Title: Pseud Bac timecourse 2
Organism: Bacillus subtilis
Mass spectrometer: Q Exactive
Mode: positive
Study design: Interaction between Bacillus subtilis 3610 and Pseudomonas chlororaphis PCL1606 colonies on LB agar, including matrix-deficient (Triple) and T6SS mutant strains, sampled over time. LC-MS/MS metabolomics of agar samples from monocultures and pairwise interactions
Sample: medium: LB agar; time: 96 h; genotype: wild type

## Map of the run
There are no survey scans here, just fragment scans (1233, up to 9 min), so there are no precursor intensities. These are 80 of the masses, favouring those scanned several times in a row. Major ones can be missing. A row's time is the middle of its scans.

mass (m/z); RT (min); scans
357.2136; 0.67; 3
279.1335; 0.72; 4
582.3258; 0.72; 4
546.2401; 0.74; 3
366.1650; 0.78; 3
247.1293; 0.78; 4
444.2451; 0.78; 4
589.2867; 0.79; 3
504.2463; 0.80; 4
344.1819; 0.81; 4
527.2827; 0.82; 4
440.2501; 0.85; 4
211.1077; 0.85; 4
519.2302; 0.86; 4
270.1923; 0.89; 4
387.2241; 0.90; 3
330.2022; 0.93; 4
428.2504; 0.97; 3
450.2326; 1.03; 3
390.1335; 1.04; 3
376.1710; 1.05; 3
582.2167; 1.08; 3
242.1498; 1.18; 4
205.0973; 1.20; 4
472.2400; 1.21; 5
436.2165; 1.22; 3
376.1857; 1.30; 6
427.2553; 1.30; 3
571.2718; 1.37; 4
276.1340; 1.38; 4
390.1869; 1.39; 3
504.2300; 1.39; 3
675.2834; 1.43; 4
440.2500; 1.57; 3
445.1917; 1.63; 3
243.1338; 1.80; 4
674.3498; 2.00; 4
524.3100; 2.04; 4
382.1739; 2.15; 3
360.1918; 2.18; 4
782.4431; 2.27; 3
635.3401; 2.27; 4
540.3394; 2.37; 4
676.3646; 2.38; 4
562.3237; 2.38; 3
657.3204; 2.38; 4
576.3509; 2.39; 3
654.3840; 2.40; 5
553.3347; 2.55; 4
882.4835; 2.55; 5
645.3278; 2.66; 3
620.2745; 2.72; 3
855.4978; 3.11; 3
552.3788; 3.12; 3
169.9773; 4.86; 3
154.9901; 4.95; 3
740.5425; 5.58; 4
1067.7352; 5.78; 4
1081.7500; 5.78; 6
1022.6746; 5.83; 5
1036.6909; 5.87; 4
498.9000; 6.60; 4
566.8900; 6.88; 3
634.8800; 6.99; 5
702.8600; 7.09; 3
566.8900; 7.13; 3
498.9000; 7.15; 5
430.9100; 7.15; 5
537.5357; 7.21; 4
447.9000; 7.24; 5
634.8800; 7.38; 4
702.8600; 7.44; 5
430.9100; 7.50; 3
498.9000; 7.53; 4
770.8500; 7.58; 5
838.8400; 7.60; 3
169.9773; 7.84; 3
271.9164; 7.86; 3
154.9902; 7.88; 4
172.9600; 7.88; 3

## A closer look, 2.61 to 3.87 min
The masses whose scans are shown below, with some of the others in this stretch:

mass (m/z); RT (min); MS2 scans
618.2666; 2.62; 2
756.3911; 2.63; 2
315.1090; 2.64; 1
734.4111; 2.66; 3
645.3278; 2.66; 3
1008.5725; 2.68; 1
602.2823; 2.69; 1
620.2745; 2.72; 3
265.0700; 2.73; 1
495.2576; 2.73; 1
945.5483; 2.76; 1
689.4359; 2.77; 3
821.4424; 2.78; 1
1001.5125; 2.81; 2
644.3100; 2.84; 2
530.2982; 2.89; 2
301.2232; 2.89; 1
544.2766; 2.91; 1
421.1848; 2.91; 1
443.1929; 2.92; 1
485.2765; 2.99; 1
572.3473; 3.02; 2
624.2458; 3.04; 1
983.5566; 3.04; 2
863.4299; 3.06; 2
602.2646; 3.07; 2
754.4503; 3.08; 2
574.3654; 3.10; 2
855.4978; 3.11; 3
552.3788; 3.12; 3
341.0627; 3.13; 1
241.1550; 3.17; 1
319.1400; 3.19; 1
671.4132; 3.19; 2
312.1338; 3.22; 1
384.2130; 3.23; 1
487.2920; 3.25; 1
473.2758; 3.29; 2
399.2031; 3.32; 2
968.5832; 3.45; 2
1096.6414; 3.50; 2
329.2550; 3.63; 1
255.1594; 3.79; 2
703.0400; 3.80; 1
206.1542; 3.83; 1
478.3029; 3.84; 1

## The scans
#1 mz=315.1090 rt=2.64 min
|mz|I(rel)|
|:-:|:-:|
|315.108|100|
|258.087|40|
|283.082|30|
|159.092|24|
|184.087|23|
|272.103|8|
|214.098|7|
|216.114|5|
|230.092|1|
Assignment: Likely formula C15H14N4O4 ([M+H]+, ion C15H15N4O4+). (p = 0.97). Class: Pteridines and derivatives.
Assigned peaks: m/z 159.092 C10H11N2+ | m/z 184.087 C11H10N3+ | m/z 214.098 C12H12N3O+ | m/z 216.114 C12H14N3O+ (C3HNO3 lost) | m/z 258.087 C13H12N3O3+ (C2H3NO lost) | m/z 272.103 C14H14N3O3+ (HNCO lost) | m/z 283.082 C14H11N4O3+ (CH4O lost) | m/z 315.108 precursor

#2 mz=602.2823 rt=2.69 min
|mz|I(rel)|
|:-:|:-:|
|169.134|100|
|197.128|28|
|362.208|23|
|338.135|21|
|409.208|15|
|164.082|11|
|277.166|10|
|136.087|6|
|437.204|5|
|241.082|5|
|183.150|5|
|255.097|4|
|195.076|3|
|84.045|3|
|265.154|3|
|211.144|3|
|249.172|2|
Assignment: Likely formula C29H39N5O9 ([M+H]+, ion C29H40N5O9+). (p = 0.92).
Structure candidates for C29H39N5O9 [M+H]+, most likely first: CC(C)C(NC(=O)C1CCCN1C(=O)C(CCC(=O)O)NC(=O)C1CCC(=O)N1)C(=O)NC(Cc1ccccc1)C(=O)O (in silico), p=0.20 | none of these, p=0.80
Assigned peaks: m/z 136.087 C7H10N3+ | m/z 164.082 C8H10N3O+ | m/z 169.134 C9H17N2O+ | m/z 183.150 C10H19N2O+ | m/z 197.128 C10H17N2O2+ | m/z 241.082 C10H13N2O5+ | m/z 338.135 C15H20N3O6+ | m/z 362.208 C19H28N3O4+ | m/z 409.208 C19H29N4O6+ | m/z 437.204 C20H29N4O7+

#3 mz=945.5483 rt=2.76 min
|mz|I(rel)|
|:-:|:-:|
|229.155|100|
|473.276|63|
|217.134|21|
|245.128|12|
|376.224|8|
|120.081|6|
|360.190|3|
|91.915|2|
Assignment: Ion formula C50H73N8O10+; adduct and structure open. (p = 0.95).
Assigned peaks: m/z 120.081 C8H10N+ | m/z 217.134 C13H17N2O+ | m/z 229.155 C11H21N2O3+ | m/z 245.128 C14H17N2O2+

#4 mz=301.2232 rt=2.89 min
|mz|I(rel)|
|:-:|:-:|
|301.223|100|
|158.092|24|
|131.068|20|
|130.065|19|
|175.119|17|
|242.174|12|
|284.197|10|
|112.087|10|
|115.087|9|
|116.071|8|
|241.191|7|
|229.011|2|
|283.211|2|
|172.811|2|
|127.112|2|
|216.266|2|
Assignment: Likely formula C14H28N4O3 ([M+H]+, ion C14H29N4O3+). (p = 0.95).
Assigned peaks: m/z 112.087 C5H10N3+ | m/z 115.087 C5H11N2O+ | m/z 116.071 C5H10NO2+ | m/z 127.112 C8H15O+ | m/z 130.065 C9H8N+ | m/z 158.092 C6H12N3O2+ | m/z 175.119 C6H15N4O2+ | m/z 241.191 C13H25N2O2+ (CH4N2O lost) | m/z 284.197 C14H26N3O3+ (NH3 lost) | m/z 301.223 precursor

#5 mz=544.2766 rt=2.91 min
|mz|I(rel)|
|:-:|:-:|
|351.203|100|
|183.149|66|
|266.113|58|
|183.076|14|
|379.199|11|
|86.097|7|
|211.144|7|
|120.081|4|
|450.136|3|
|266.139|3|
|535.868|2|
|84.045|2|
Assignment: Likely formula C27H37N5O7 ([M+H]+, ion C27H38N5O7+). (p = 0.92).
Structure candidates for C27H37N5O7 [M+H]+, most likely first: CCC(C)C(NC(=O)C1CCCN1C(=O)CNC(=O)C1CCC(=O)N1)C(=O)NC(Cc1ccccc1)C(=O)O (in silico), p=0.21 | none of these, p=0.79
Assigned peaks: m/z 86.097 C5H12N+ | m/z 183.076 C8H11N2O3+ | m/z 183.149 C10H19N2O+ | m/z 211.144 C11H19N2O2+ | m/z 266.113 C12H16N3O4+ | m/z 351.203 C17H27N4O4+

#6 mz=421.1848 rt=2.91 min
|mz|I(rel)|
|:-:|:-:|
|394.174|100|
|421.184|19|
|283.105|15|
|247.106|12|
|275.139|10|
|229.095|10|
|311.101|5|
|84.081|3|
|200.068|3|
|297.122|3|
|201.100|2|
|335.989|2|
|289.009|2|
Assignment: Likely formula C21H26N4O4 ([M+Na]+, ion C21H26N4NaO4+). (p = 0.98).
Assigned peaks: m/z 229.095 C11H14N2NaO2+ | m/z 247.106 C11H16N2NaO3+ | m/z 275.139 C15H19N2O3+ | m/z 283.105 C14H16N2NaO3+ | m/z 311.101 C15H16N2NaO4+ | m/z 394.174 C20H25N3NaO4+ (HCN lost) | m/z 421.184 precursor

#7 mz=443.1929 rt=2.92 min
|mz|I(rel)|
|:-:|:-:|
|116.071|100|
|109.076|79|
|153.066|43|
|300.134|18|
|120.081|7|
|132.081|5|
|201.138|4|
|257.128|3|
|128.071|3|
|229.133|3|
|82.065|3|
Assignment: Likely formula C22H26N4O6 ([M+H]+, ion C22H27N4O6+). (p = 0.95).
Assigned peaks: m/z 109.076 C6H9N2+ | m/z 116.071 C5H10NO2+ | m/z 120.081 C8H10N+ | m/z 132.081 C9H10N+ | m/z 153.066 C7H9N2O2+ | m/z 300.134 C16H18N3O3+

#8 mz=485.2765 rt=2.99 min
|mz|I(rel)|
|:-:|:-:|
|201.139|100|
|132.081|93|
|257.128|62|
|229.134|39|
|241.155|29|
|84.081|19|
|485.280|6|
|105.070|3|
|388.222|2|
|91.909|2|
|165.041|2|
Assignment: Ion formula C26H37N4O5+; adduct and structure open. (p = 0.92). Class: Carboxylic acids and derivatives.
Assigned peaks: m/z 84.081 C5H10N+ | m/z 132.081 C9H10N+ | m/z 201.139 C13H17N2+ | m/z 229.134 C14H17N2O+ | m/z 241.155 C12H21N2O3+ | m/z 257.128 C15H17N2O2+ | m/z 485.280 precursor

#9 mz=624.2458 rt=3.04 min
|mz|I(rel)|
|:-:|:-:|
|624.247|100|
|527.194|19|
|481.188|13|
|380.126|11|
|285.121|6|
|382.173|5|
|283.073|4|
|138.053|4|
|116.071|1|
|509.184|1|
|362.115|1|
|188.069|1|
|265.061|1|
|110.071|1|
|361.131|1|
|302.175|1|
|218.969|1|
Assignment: Likely formula C29H39N5O7S ([M+Na]+, ion C29H39N5NaO7S+). (p = 0.99).
Structure candidates for C29H39N5O7S [M+Na]+, most likely first: CSCCC(NC(=O)C1CCC(=O)N1)C(=O)N1CCCC1C(=O)NC(Cc1ccccc1)C(=O)N1CCCC1C(=O)O (in silico), p=0.18 | none of these, p=0.82
Assigned peaks: m/z 110.071 C5H8N3+ | m/z 116.071 C5H10NO2+ | m/z 138.053 C5H9NNaO2+ | m/z 188.069 C9H11NNaO2+ | m/z 481.188 C23H30N4NaO4S+ | m/z 624.247 precursor

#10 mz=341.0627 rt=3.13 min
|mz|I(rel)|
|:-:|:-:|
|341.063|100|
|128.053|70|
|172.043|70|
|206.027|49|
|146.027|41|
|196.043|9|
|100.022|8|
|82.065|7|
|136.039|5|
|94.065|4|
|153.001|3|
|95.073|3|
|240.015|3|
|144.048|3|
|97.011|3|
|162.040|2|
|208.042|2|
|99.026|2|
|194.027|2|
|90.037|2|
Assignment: Likely formula C14H16N2O4S2 ([M+H]+, ion C14H17N2O4S2+). (p = 0.99).
Assigned peaks: m/z 82.065 C5H8N+ | m/z 94.065 C6H8N+ | m/z 100.022 C4H6NS+ | m/z 128.053 C6H10NS+ | m/z 136.039 C7H6NO2+ | m/z 144.048 C6H10NOS+ | m/z 146.027 C5H8NO2S+ | m/z 153.001 C7H5O2S+ | m/z 172.043 C7H10NO2S+ | m/z 196.043 C9H10NO2S+ | m/z 206.027 C10H8NO2S+ | m/z 240.015 C10H10NO2S2+ | m/z 341.063 precursor

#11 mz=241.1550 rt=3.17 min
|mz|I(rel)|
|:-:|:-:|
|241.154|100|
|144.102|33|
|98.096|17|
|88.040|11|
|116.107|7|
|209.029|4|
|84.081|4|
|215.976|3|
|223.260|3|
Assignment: Ion formula C12H21N2O3+; adduct and structure open. (p = 0.99).
Assigned peaks: m/z 84.081 C5H10N+ | m/z 88.040 C3H6NO2+ | m/z 98.096 C6H12N+ | m/z 116.107 C6H14NO+ | m/z 144.102 C7H14NO2+ (C5H7NO lost) | m/z 241.154 precursor

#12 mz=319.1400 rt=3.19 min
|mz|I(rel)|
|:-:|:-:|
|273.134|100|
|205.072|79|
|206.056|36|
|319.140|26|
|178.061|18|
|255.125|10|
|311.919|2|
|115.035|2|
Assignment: Likely formula C15H18N4O4 ([M+H]+, ion C15H19N4O4+). (p = 0.99). Class: Carboxylic acids and derivatives.
Structure candidates for C15H18N4O4 [M+H]+, most likely first: CCC(C)C(NC(=O)c1ccc2nc(C)[nH]c(=O)c2n1)C(=O)O (in silico), p=0.15 | none of these, p=0.85
Assigned peaks: m/z 178.061 C8H8N3O2+ | m/z 205.072 C9H9N4O2+ | m/z 206.056 C9H8N3O3+ | m/z 255.125 C14H15N4O+ (CH2O2 + H2O lost) | m/z 273.134 C14H17N4O2+ (CH2O2 lost) | m/z 319.140 precursor

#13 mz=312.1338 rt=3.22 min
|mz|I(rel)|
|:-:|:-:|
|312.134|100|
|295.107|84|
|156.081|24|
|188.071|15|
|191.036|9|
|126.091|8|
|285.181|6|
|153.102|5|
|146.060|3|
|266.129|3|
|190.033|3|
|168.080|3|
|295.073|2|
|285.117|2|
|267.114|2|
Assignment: Likely formula C17H17N3O3 ([M+H]+, ion C17H18N3O3+). (p = 0.82).
Assigned peaks: m/z 126.091 C7H12NO+ | m/z 153.102 C8H13N2O+ | m/z 156.081 C11H10N+ | m/z 188.071 C11H10NO2+ | m/z 295.107 C17H15N2O3+ (NH3 lost) | m/z 312.134 precursor

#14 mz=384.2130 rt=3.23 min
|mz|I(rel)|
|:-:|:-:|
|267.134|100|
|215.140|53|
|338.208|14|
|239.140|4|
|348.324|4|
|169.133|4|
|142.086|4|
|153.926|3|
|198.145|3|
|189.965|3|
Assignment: Likely formula C18H29N3O6 ([M+H]+, ion C18H30N3O6+). (p = 0.98).
Assigned peaks: m/z 215.140 C10H19N2O3+ | m/z 239.140 C12H19N2O3+ | m/z 267.134 C13H19N2O4+ | m/z 338.208 C17H28N3O4+ (CH2O2 lost)

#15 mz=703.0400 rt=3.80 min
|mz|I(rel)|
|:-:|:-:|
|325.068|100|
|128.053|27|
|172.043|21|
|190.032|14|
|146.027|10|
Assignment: Ion C19H22F3N2O21S+; neutral C19H21F3N2O21S, RDBE 9; structure open.
Assigned peaks: m/z 128.053 C6H10NS+ | m/z 146.027 C5H8NO2S+ | m/z 172.043 C7H10NO2S+

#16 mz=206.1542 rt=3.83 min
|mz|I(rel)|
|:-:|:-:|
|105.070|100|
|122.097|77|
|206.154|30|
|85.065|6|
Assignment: Likely formula C13H19NO ([M+H]+, ion C13H20NO+). (p = 1.00).
Structure candidates for C13H19NO [M+H]+, most likely first: N-(2-phenylethyl)pentanamide, CCCCC(=O)NCCc1ccccc1, p=0.19 | 3-methyl-n-(2-phenylethyl)butanamide, CC(C)CC(=O)NCCc1ccccc1, p=0.19 | 2-Methylbutyric acid 2-phenylethylamide, CCC(C)C(=O)NCCc1ccccc1, p=0.03 | none of these, p=0.59
Assigned peaks: m/z 85.065 C5H9O+ | m/z 105.070 C8H9+ | m/z 122.097 C8H12N+ (C5H8O lost) | m/z 206.154 precursor

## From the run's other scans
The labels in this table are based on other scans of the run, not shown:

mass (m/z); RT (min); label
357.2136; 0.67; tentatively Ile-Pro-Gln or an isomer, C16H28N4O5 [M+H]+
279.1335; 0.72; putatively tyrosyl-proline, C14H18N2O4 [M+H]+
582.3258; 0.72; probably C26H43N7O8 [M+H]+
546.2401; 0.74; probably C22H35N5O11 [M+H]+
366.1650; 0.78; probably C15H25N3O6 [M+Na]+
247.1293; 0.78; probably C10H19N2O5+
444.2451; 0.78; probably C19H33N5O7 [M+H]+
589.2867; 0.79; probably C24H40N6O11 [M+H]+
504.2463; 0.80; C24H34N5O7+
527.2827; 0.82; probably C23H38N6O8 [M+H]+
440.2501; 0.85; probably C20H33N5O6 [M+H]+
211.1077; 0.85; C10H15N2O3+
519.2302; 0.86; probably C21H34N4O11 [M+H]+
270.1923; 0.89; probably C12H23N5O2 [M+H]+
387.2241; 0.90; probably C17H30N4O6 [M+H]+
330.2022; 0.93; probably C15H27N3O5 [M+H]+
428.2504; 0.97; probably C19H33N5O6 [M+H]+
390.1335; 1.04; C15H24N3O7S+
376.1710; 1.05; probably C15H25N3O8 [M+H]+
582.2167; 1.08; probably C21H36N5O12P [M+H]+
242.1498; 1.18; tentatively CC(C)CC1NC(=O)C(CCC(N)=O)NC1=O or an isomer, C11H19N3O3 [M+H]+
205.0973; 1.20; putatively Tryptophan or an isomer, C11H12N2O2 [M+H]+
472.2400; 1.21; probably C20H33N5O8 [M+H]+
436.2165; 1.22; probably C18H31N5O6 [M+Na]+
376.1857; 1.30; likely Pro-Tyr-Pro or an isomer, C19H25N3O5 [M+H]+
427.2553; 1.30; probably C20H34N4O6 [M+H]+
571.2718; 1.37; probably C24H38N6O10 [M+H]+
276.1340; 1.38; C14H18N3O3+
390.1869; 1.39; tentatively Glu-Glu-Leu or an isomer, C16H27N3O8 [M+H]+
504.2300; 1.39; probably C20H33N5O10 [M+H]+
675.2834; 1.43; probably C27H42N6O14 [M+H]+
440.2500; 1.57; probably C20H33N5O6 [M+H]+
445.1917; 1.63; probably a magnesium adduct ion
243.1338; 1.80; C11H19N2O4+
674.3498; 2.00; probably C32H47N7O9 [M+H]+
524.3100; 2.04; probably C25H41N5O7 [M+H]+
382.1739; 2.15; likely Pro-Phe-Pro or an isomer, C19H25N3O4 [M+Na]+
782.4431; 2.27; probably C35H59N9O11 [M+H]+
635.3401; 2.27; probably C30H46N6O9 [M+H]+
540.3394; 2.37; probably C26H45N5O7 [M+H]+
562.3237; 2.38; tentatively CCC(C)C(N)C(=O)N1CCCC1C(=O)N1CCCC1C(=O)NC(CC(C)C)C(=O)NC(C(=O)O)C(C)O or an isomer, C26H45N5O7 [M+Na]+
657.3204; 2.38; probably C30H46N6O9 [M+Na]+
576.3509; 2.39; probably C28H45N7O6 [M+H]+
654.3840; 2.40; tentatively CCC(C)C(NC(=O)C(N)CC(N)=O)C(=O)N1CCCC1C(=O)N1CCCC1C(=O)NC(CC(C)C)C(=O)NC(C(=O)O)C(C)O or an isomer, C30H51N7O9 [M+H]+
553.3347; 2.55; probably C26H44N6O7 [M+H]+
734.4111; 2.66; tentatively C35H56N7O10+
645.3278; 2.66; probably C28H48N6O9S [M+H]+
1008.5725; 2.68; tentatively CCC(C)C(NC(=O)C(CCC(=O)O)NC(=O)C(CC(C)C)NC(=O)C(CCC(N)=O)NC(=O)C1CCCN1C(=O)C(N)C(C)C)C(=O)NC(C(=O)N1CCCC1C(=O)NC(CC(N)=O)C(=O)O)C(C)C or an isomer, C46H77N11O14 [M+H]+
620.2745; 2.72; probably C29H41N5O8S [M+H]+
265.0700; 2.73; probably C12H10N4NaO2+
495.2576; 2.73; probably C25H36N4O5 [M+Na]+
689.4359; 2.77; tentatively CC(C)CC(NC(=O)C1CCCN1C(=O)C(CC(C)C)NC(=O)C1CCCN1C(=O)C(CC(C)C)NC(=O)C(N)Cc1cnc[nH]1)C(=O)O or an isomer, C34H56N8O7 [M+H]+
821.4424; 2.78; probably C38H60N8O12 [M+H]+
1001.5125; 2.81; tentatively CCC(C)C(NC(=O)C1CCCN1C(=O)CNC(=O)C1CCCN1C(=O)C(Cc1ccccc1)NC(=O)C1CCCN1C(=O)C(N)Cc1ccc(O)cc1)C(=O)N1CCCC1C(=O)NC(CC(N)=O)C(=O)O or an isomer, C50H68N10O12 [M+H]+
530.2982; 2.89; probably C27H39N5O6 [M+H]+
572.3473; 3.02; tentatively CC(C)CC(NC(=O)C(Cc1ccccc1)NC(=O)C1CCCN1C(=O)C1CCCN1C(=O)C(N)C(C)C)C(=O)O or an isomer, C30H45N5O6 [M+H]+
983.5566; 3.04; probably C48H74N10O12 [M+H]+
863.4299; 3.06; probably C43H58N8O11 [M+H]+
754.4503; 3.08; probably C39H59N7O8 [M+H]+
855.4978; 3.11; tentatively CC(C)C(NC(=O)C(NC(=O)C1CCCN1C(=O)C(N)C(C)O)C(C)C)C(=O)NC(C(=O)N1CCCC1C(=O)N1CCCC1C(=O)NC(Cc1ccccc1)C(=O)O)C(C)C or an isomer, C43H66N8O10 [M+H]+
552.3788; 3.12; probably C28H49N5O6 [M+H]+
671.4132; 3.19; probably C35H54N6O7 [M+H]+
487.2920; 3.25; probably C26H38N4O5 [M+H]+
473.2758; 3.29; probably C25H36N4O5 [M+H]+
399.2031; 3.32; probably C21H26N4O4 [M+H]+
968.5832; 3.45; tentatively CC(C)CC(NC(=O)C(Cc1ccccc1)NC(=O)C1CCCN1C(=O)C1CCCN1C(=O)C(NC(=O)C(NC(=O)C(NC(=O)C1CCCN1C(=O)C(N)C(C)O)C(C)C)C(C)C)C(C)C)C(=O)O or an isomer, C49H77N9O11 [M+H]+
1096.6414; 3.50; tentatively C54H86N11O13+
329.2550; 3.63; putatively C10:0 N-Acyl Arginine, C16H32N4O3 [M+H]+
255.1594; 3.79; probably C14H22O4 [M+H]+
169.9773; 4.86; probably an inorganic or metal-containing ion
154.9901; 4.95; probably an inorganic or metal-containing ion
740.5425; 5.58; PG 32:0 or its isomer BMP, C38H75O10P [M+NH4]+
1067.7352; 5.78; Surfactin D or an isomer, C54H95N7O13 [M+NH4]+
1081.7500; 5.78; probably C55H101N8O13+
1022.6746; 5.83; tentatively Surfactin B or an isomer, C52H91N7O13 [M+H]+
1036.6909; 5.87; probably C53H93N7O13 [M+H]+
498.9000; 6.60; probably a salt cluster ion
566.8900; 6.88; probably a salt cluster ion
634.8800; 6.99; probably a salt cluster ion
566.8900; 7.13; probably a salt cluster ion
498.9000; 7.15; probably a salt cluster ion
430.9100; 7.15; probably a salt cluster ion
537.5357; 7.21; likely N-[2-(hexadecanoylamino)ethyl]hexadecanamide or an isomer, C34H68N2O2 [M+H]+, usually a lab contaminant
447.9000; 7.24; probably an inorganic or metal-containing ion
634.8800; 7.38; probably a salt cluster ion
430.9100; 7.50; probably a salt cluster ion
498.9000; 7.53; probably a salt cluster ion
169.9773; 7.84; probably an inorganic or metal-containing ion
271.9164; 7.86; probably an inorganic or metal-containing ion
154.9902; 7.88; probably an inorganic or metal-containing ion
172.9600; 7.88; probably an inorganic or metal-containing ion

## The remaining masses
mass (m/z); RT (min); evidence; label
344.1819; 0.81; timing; probably [M+H]+ of the molecule that gives 366.1650 (C15H25N3O6)
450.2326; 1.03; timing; probably [M+Na]+ of the molecule that gives 428.2504 (C19H33N5O6)
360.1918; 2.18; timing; probably [M+H]+ of the molecule that gives 382.1739 (likely Pro-Phe-Pro or an isomer)
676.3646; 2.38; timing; probably [M+Na]+ of the molecule that gives 654.3840 (C30H51N7O9)
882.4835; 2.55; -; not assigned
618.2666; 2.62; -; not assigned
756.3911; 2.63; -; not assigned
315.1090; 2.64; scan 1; probably C15H14N4O4 [M+H]+
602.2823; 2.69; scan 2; probably C29H39N5O9 [M+H]+
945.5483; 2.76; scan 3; C50H73N8O10+
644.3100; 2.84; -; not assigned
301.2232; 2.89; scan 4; probably C14H28N4O3 [M+H]+
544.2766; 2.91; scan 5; probably C27H37N5O7 [M+H]+
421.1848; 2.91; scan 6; probably C21H26N4O4 [M+Na]+
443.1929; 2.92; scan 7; probably C22H26N4O6 [M+H]+
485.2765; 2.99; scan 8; C26H37N4O5+
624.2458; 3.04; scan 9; probably C29H39N5O7S [M+Na]+
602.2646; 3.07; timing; probably [M+H]+ of the molecule that gives 624.2458 (C29H39N5O7S)
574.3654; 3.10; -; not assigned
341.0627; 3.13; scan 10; probably C14H16N2O4S2 [M+H]+
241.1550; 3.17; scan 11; C12H21N2O3+
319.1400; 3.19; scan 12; probably C15H18N4O4 [M+H]+
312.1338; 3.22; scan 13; probably C17H17N3O3 [M+H]+
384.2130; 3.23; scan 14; probably C18H29N3O6 [M+H]+
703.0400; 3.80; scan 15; C19H22F3N2O21S+
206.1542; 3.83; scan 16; probably C13H19NO [M+H]+
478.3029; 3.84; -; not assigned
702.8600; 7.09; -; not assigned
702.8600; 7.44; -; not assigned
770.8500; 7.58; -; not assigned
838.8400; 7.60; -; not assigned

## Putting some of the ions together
- At 0.78 min, 2 masses probably come from one molecule, C15H25N3O6: 366.1650 [M+Na]+ and 344.1819 [M+H]+.
- At 0.97 min, 2 masses probably come from one molecule, C19H33N5O6: 428.2504 [M+H]+ and 450.2326 [M+Na]+.
- At 2.15 min, 2 masses probably come from one molecule, likely Pro-Phe-Pro or an isomer (C19H25N3O4): 382.1739 [M+Na]+ and 360.1918 [M+H]+.
- At 2.40 min, 2 masses probably come from one molecule, tentatively CCC(C)C(NC(=O)C(N)CC(N)=O)C(=O)N1CCCC1C(=O)N1CCCC1C(=O)NC(CC(C)C)C(=O)NC(C(=O)O)C(C)O or an isomer (C30H51N7O9): 654.3840 [M+H]+ and 676.3646 [M+Na]+.
- At 3.04 min, 2 masses probably come from one molecule, C29H39N5O7S: 624.2458 [M+Na]+ and 602.2646 [M+H]+.